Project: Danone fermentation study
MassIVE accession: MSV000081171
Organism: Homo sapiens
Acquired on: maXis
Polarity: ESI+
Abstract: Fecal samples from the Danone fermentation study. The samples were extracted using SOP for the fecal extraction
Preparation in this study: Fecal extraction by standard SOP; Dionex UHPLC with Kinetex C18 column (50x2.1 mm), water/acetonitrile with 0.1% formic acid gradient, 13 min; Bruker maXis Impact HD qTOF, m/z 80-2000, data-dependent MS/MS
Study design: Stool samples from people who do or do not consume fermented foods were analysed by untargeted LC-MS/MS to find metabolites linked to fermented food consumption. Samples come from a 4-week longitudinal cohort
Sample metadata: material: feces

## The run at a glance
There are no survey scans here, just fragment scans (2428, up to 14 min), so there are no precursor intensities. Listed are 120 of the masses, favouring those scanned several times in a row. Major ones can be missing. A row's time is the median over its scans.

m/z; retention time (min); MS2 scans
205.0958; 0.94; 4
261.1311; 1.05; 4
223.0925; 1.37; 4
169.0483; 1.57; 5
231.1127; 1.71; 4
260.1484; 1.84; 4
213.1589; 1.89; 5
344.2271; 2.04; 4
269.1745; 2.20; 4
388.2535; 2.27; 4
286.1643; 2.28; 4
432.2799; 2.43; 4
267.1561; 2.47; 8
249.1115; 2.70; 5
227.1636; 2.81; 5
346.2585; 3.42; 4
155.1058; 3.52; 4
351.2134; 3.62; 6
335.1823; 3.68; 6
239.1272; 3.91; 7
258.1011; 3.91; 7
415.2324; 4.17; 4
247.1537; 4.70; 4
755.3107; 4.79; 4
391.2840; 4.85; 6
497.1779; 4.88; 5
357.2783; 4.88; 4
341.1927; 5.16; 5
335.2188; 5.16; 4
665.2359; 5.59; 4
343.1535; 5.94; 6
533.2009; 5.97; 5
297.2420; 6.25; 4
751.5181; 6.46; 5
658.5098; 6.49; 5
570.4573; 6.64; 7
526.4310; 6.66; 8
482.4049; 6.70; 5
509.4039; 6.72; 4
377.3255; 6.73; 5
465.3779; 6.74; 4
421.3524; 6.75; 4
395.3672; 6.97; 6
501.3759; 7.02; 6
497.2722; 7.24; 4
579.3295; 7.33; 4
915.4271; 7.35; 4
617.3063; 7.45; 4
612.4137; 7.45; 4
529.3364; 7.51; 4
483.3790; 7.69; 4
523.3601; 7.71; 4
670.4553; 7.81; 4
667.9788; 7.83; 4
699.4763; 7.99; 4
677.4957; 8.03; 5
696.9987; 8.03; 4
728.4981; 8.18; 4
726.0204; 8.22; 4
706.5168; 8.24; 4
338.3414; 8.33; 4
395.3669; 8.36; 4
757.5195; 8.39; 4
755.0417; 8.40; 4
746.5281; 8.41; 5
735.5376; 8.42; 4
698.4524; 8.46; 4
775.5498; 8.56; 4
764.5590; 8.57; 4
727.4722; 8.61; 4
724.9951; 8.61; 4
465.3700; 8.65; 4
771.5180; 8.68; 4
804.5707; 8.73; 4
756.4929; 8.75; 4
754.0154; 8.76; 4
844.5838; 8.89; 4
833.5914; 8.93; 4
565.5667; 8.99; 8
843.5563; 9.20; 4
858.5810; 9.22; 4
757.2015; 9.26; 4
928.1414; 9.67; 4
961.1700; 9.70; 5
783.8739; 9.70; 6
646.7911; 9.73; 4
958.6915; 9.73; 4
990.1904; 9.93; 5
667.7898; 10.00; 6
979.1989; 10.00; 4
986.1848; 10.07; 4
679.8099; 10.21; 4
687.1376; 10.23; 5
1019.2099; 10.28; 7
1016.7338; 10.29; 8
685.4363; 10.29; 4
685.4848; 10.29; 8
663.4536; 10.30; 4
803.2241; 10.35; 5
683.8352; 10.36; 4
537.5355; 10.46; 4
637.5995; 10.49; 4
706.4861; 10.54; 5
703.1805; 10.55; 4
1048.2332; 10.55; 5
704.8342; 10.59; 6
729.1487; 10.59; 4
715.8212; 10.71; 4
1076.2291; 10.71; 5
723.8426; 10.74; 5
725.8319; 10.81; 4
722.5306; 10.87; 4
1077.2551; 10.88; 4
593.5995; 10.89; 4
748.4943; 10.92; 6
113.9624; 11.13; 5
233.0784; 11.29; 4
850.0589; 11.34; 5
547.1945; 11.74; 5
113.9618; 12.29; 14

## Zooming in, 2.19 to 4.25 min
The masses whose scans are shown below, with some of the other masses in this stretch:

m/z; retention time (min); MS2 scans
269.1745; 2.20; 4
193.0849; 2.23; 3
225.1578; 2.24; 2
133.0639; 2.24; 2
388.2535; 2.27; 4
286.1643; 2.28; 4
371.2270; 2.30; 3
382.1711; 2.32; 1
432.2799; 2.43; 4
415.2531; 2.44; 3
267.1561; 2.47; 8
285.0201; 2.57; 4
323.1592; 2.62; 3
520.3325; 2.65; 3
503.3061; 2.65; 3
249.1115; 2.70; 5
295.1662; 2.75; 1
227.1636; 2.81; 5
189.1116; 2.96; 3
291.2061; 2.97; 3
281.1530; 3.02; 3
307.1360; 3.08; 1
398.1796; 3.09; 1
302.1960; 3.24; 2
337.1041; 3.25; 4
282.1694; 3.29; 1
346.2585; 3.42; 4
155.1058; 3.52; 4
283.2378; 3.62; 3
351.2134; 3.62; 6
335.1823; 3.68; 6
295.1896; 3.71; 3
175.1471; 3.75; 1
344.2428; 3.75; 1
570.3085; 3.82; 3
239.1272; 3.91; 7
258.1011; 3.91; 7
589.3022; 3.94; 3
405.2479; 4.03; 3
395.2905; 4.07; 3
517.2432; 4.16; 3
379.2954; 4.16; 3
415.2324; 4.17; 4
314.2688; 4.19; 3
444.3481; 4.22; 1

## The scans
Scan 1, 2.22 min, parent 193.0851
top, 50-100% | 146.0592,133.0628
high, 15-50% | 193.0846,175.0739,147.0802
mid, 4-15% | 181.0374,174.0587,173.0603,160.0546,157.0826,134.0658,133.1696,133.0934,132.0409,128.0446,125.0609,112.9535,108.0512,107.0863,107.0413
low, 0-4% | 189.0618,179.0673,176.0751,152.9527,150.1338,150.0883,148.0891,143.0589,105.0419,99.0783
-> Ion formula C11H13O3+; adduct and structure open. This scan alone may not settle the call. Much of the strong signal is not assigned to this ion.

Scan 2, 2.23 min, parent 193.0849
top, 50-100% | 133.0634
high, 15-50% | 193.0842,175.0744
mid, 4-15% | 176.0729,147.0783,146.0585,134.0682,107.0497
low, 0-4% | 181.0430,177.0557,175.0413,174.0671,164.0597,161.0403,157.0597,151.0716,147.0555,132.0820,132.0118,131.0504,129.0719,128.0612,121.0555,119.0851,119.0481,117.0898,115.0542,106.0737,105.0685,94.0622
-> Ion C11H13O3+, likely [M+H]+ of C11H12O3; structure open. This scan alone may not settle the call. (p = 0.79).
Peak assignments:
  133.0634: C9H9O+ (C2H4O2 lost)
  175.0744: C11H11O2+ (H2O lost)
  193.0842: C11H13O3+ precursor

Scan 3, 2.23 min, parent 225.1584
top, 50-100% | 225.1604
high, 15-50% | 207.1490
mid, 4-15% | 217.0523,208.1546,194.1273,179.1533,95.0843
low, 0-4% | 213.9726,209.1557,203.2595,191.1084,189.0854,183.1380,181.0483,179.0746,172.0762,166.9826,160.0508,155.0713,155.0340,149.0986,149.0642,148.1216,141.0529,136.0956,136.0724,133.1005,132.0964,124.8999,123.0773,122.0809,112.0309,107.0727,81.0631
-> Formula candidates: C12H21N2O2+ 0.72. The first would be C12H20N2O2 as [M+H]+. Assuming C12H21N2O2+: peaks explained: 207.1490 C12H19N2O+, 179.1533 C11H19N2+, 133.1005 C10H13+, 95.0843 C7H11+. Precursor loses CH2O2 to 179.1533.

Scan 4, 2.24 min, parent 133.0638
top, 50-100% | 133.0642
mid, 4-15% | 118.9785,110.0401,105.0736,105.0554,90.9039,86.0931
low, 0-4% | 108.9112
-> Best ion formula, uncertain: C9H9O+. This scan alone may not settle the call.

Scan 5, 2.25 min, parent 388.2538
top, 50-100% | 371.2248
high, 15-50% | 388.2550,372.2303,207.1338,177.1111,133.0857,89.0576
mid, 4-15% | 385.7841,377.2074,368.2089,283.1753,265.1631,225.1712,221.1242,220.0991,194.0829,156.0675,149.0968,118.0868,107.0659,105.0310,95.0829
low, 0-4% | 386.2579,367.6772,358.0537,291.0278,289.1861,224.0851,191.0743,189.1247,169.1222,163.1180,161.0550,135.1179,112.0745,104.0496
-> Likely Octaethylene glycol, OCCOCCOCCOCCOCCOCCOCCOCCO (C16H34O9, [M+NH4]+). This scan alone may not settle the call. (p = 0.78).
Chance of each structure for C16H34O9 [M+NH4]+:
  Octaethylene glycol, OCCOCCOCCOCCOCCOCCOCCOCCO 78%
  something else 22%
Peak assignments:
  133.0857: C6H13O3+ (*CCOCCOCCO)
  177.1111: C8H17O4+ (*CCOCCOCCOCCO)
  371.2248: C16H35O9+ (NH3 lost)
  388.2550: C16H38NO9+ precursor

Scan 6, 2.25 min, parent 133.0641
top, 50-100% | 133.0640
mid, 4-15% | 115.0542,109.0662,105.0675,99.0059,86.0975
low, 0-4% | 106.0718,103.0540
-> Precursor loses H2O to 115.0542, CH2O to 103.0540. Fragments with one fitting formula: 115.0542 C9H7+, 103.0540 C8H7+.

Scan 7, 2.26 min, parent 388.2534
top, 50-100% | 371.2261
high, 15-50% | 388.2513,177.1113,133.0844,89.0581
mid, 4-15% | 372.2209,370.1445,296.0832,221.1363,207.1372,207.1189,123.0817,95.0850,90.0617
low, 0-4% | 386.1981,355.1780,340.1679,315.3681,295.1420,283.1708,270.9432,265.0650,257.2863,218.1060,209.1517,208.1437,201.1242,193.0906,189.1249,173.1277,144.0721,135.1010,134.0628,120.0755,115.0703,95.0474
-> Likely Octaethylene glycol, OCCOCCOCCOCCOCCOCCOCCOCCO (C16H34O9, [M+NH4]+). This scan alone may not settle the call. (p = 0.78).
Chance of each structure for C16H34O9 [M+NH4]+:
  Octaethylene glycol, OCCOCCOCCOCCOCCOCCOCCOCCO 78%
  something else 22%
Peak assignments:
  95.0850: C7H11+
  133.0844: C6H13O3+ (*CCOCCOCCO)
  177.1113: C8H17O4+ (*CCOCCOCCOCCO)
  207.1372: C13H19O2+
  371.2261: C16H35O9+ (NH3 lost)
  372.2209: C15H34NO9+ (CH4 lost)
  388.2513: C16H38NO9+ precursor

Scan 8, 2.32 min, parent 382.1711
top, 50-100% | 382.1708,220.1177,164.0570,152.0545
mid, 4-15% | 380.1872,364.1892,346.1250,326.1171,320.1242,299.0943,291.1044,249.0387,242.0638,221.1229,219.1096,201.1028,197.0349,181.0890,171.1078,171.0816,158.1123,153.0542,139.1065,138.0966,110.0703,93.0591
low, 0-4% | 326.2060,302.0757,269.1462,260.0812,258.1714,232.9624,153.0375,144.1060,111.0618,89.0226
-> Ion C16H24N5O6+, likely [M+H]+ of C16H23N5O6; structure open. (p = 0.87).
Peak assignments:
  110.0703: C5H8N3+
  152.0545: C4H10NO5+
  153.0542: C8H9O3+
  164.0570: C8H8N2O2+•
  220.1177: C10H14N5O+
  242.0638: C10H12NO6+
  249.0387: C12H9O6+
  382.1708: C16H24N5O6+ precursor

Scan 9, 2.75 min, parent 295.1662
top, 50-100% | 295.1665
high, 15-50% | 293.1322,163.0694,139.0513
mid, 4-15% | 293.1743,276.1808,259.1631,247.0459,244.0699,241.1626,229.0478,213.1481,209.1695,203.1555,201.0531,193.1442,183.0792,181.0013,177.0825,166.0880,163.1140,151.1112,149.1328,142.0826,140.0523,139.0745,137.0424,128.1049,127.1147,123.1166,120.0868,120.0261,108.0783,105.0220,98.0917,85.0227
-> Fragments with one fitting formula: 151.1112 C10H15O+, 123.1166 C9H15+.

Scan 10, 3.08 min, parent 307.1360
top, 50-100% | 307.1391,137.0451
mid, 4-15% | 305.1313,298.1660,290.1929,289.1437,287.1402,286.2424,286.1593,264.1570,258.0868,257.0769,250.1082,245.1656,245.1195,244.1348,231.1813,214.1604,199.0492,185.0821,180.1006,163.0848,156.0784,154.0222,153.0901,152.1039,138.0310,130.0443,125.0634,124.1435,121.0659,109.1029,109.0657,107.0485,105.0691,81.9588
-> Fragments with one fitting formula: 137.0451 C5H5N4O+, 105.0691 C8H9+.

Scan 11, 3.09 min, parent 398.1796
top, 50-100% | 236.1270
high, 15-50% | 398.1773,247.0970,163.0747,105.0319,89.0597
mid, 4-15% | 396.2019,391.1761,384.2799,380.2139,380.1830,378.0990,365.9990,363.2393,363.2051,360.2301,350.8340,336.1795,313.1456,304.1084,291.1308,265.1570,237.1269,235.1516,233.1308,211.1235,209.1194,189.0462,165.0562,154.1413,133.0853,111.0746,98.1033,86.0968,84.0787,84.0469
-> Formula candidates: C19H28NO8+ 0.32. Precursor loses C6H10O5 to 236.1270. Fragments with one fitting formula: 133.0853 C6H13O3+, 89.0597 C4H9O2+, 86.0968 C5H12N+.

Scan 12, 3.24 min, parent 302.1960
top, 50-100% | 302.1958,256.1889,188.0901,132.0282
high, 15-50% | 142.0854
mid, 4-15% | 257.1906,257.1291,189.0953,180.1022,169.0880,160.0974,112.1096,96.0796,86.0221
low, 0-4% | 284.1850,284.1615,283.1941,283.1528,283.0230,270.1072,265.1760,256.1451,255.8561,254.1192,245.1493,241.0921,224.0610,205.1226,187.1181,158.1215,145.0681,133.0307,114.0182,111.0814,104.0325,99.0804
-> Ion C15H28NO5+, likely [M+H]+ of C15H27NO5; structure open. (p = 0.96). Class: Carboxylic acids and derivatives.
Peak assignments:
  96.0796: C6H10N+
  132.0282: C4H6NO4+
  142.0854: C7H12NO2+
  188.0901: C8H14NO4+
  256.1889: C14H26NO3+ (CH2O2 lost)
  302.1958: C15H28NO5+ precursor

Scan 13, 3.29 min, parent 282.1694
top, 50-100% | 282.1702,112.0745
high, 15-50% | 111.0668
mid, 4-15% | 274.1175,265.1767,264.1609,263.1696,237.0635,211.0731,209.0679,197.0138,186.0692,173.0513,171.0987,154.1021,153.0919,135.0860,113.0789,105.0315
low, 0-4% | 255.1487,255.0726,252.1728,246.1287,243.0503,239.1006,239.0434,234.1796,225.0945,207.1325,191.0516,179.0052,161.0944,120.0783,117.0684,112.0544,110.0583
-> Ion C15H24NO4+, likely [M+H]+ of C15H23NO4; structure open. (p = 0.90).
Peak assignments:
  112.0745: C6H10NO+
  282.1702: C15H24NO4+ precursor

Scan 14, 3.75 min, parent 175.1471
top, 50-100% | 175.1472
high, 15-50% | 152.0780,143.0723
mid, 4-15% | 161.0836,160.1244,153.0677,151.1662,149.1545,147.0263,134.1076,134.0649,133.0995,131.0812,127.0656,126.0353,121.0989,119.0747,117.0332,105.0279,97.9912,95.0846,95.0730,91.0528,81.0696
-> Best ion formula, uncertain: C13H19+. This ion alone may not settle the call. Much of the strong signal is not assigned to this ion.

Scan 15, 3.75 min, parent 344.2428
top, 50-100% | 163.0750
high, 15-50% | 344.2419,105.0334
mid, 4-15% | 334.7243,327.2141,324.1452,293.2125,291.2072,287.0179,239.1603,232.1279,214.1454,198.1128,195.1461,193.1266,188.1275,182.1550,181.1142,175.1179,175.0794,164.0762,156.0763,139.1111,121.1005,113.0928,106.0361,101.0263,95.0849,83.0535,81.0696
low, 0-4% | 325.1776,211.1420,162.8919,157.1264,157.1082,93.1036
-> Best ion formula, uncertain: C18H34NO5+. (p = 0.82).
Peak assignments:
  81.0696: C6H9+
  95.0849: C7H11+
  105.0334: C7H5O+
  121.1005: C9H13+
  139.1111: C9H15O+
  163.0750: C10H11O2+
  188.1275: C9H18NO3+
  327.2141: C18H31O5+ (NH3 lost)
  344.2419: C18H34NO5+ precursor

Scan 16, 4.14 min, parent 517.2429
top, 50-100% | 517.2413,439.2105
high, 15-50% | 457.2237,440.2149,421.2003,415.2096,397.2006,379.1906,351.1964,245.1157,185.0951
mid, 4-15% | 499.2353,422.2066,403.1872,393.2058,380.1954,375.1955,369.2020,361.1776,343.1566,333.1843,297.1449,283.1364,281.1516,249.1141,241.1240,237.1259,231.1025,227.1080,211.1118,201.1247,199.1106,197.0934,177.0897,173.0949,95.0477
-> Ion C28H37O9+, likely [M+H]+ of C28H36O9; structure open. (p = 0.94).
Peak assignments:
  95.0477: C6H7O+
  173.0949: C12H13O+
  177.0897: C11H13O2+
  185.0951: C13H13O+
  199.1106: C14H15O+
  237.1259: C17H17O+
  245.1157: C15H17O3+
  281.1516: C19H21O2+
  283.1364: C11H23O8+
  333.1843: C23H25O2+
  375.1955: C25H27O3+
  380.1954: C24H28O4+•
  393.2058: C25H29O4+
  397.2006: C24H29O5+
  403.1872: C26H27O4+
  415.2096: C24H31O6+
  421.2003: C26H29O5+
  422.2066: C26H30O5+•
  439.2105: C26H31O6+ (C2H6O3 lost)
  517.2413: C28H37O9+ precursor

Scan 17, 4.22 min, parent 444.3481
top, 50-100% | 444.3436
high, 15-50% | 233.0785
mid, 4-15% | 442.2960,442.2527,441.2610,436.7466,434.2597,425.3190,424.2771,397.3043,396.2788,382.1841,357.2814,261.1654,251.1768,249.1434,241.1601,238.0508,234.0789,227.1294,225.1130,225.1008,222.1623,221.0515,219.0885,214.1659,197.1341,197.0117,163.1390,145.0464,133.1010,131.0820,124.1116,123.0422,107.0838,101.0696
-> Fragments with one fitting formula: 133.1010 C10H13+, 124.1116 C8H14N+, 101.0696 C4H9N2O+.

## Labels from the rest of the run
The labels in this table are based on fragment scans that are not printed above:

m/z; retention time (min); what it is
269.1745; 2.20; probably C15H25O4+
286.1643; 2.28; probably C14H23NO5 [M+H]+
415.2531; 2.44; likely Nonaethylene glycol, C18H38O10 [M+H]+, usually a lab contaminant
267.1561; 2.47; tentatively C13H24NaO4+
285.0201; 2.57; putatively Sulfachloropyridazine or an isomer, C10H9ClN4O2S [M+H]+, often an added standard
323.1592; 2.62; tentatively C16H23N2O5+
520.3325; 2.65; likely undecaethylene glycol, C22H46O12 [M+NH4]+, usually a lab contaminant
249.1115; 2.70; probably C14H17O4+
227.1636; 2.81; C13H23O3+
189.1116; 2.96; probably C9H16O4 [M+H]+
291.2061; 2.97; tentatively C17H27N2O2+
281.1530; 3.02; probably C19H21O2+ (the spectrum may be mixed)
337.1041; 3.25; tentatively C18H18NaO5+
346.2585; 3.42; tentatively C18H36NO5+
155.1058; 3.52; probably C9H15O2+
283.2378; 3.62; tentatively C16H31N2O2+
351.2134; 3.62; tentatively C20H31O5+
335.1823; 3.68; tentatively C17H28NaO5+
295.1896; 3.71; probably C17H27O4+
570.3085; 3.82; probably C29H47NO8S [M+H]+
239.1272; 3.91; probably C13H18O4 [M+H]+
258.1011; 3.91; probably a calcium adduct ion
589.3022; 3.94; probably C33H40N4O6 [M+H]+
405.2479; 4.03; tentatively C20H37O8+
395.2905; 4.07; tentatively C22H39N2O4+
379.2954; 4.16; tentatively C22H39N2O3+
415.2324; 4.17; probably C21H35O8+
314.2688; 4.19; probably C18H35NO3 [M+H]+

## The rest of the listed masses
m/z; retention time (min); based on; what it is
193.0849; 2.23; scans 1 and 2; probably C11H12O3 [M+H]+
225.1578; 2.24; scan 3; unknown
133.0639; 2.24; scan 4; tentatively C9H9O+
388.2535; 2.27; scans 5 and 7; likely Octaethylene glycol, C16H34O9 [M+NH4]+, usually a lab contaminant
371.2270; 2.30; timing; probably [M+H]+ of the molecule that gives 388.2535 (likely Octaethylene glycol), usually a lab contaminant
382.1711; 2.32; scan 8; probably C16H23N5O6 [M+H]+
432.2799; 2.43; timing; probably [M+NH4]+ of the molecule that gives 415.2531 (likely Nonaethylene glycol), usually a lab contaminant
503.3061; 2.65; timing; probably [M+H]+ of the molecule that gives 520.3325 (likely undecaethylene glycol), usually a lab contaminant
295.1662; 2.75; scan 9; unknown
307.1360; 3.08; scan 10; unknown
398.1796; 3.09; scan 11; unknown
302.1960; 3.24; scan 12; probably C15H27NO5 [M+H]+
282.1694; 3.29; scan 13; probably C15H23NO4 [M+H]+
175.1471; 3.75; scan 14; tentatively C13H19+ (the spectrum may be mixed)
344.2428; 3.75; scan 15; tentatively C18H34NO5+
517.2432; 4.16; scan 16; probably C28H36O9 [M+H]+
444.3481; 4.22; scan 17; unknown

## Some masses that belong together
- At 2.27 min, 2 masses probably come from one molecule, likely Octaethylene glycol (C16H34O9), usually a lab contaminant: 388.2535 [M+NH4]+ and 371.2270 [M+H]+.
- At 2.44 min, 2 masses probably come from one molecule, likely Nonaethylene glycol (C18H38O10), usually a lab contaminant: 415.2531 [M+H]+ and 432.2799 [M+NH4]+.
- At 2.65 min, 2 masses probably come from one molecule, likely undecaethylene glycol (C22H46O12), usually a lab contaminant: 520.3325 [M+NH4]+ and 503.3061 [M+H]+.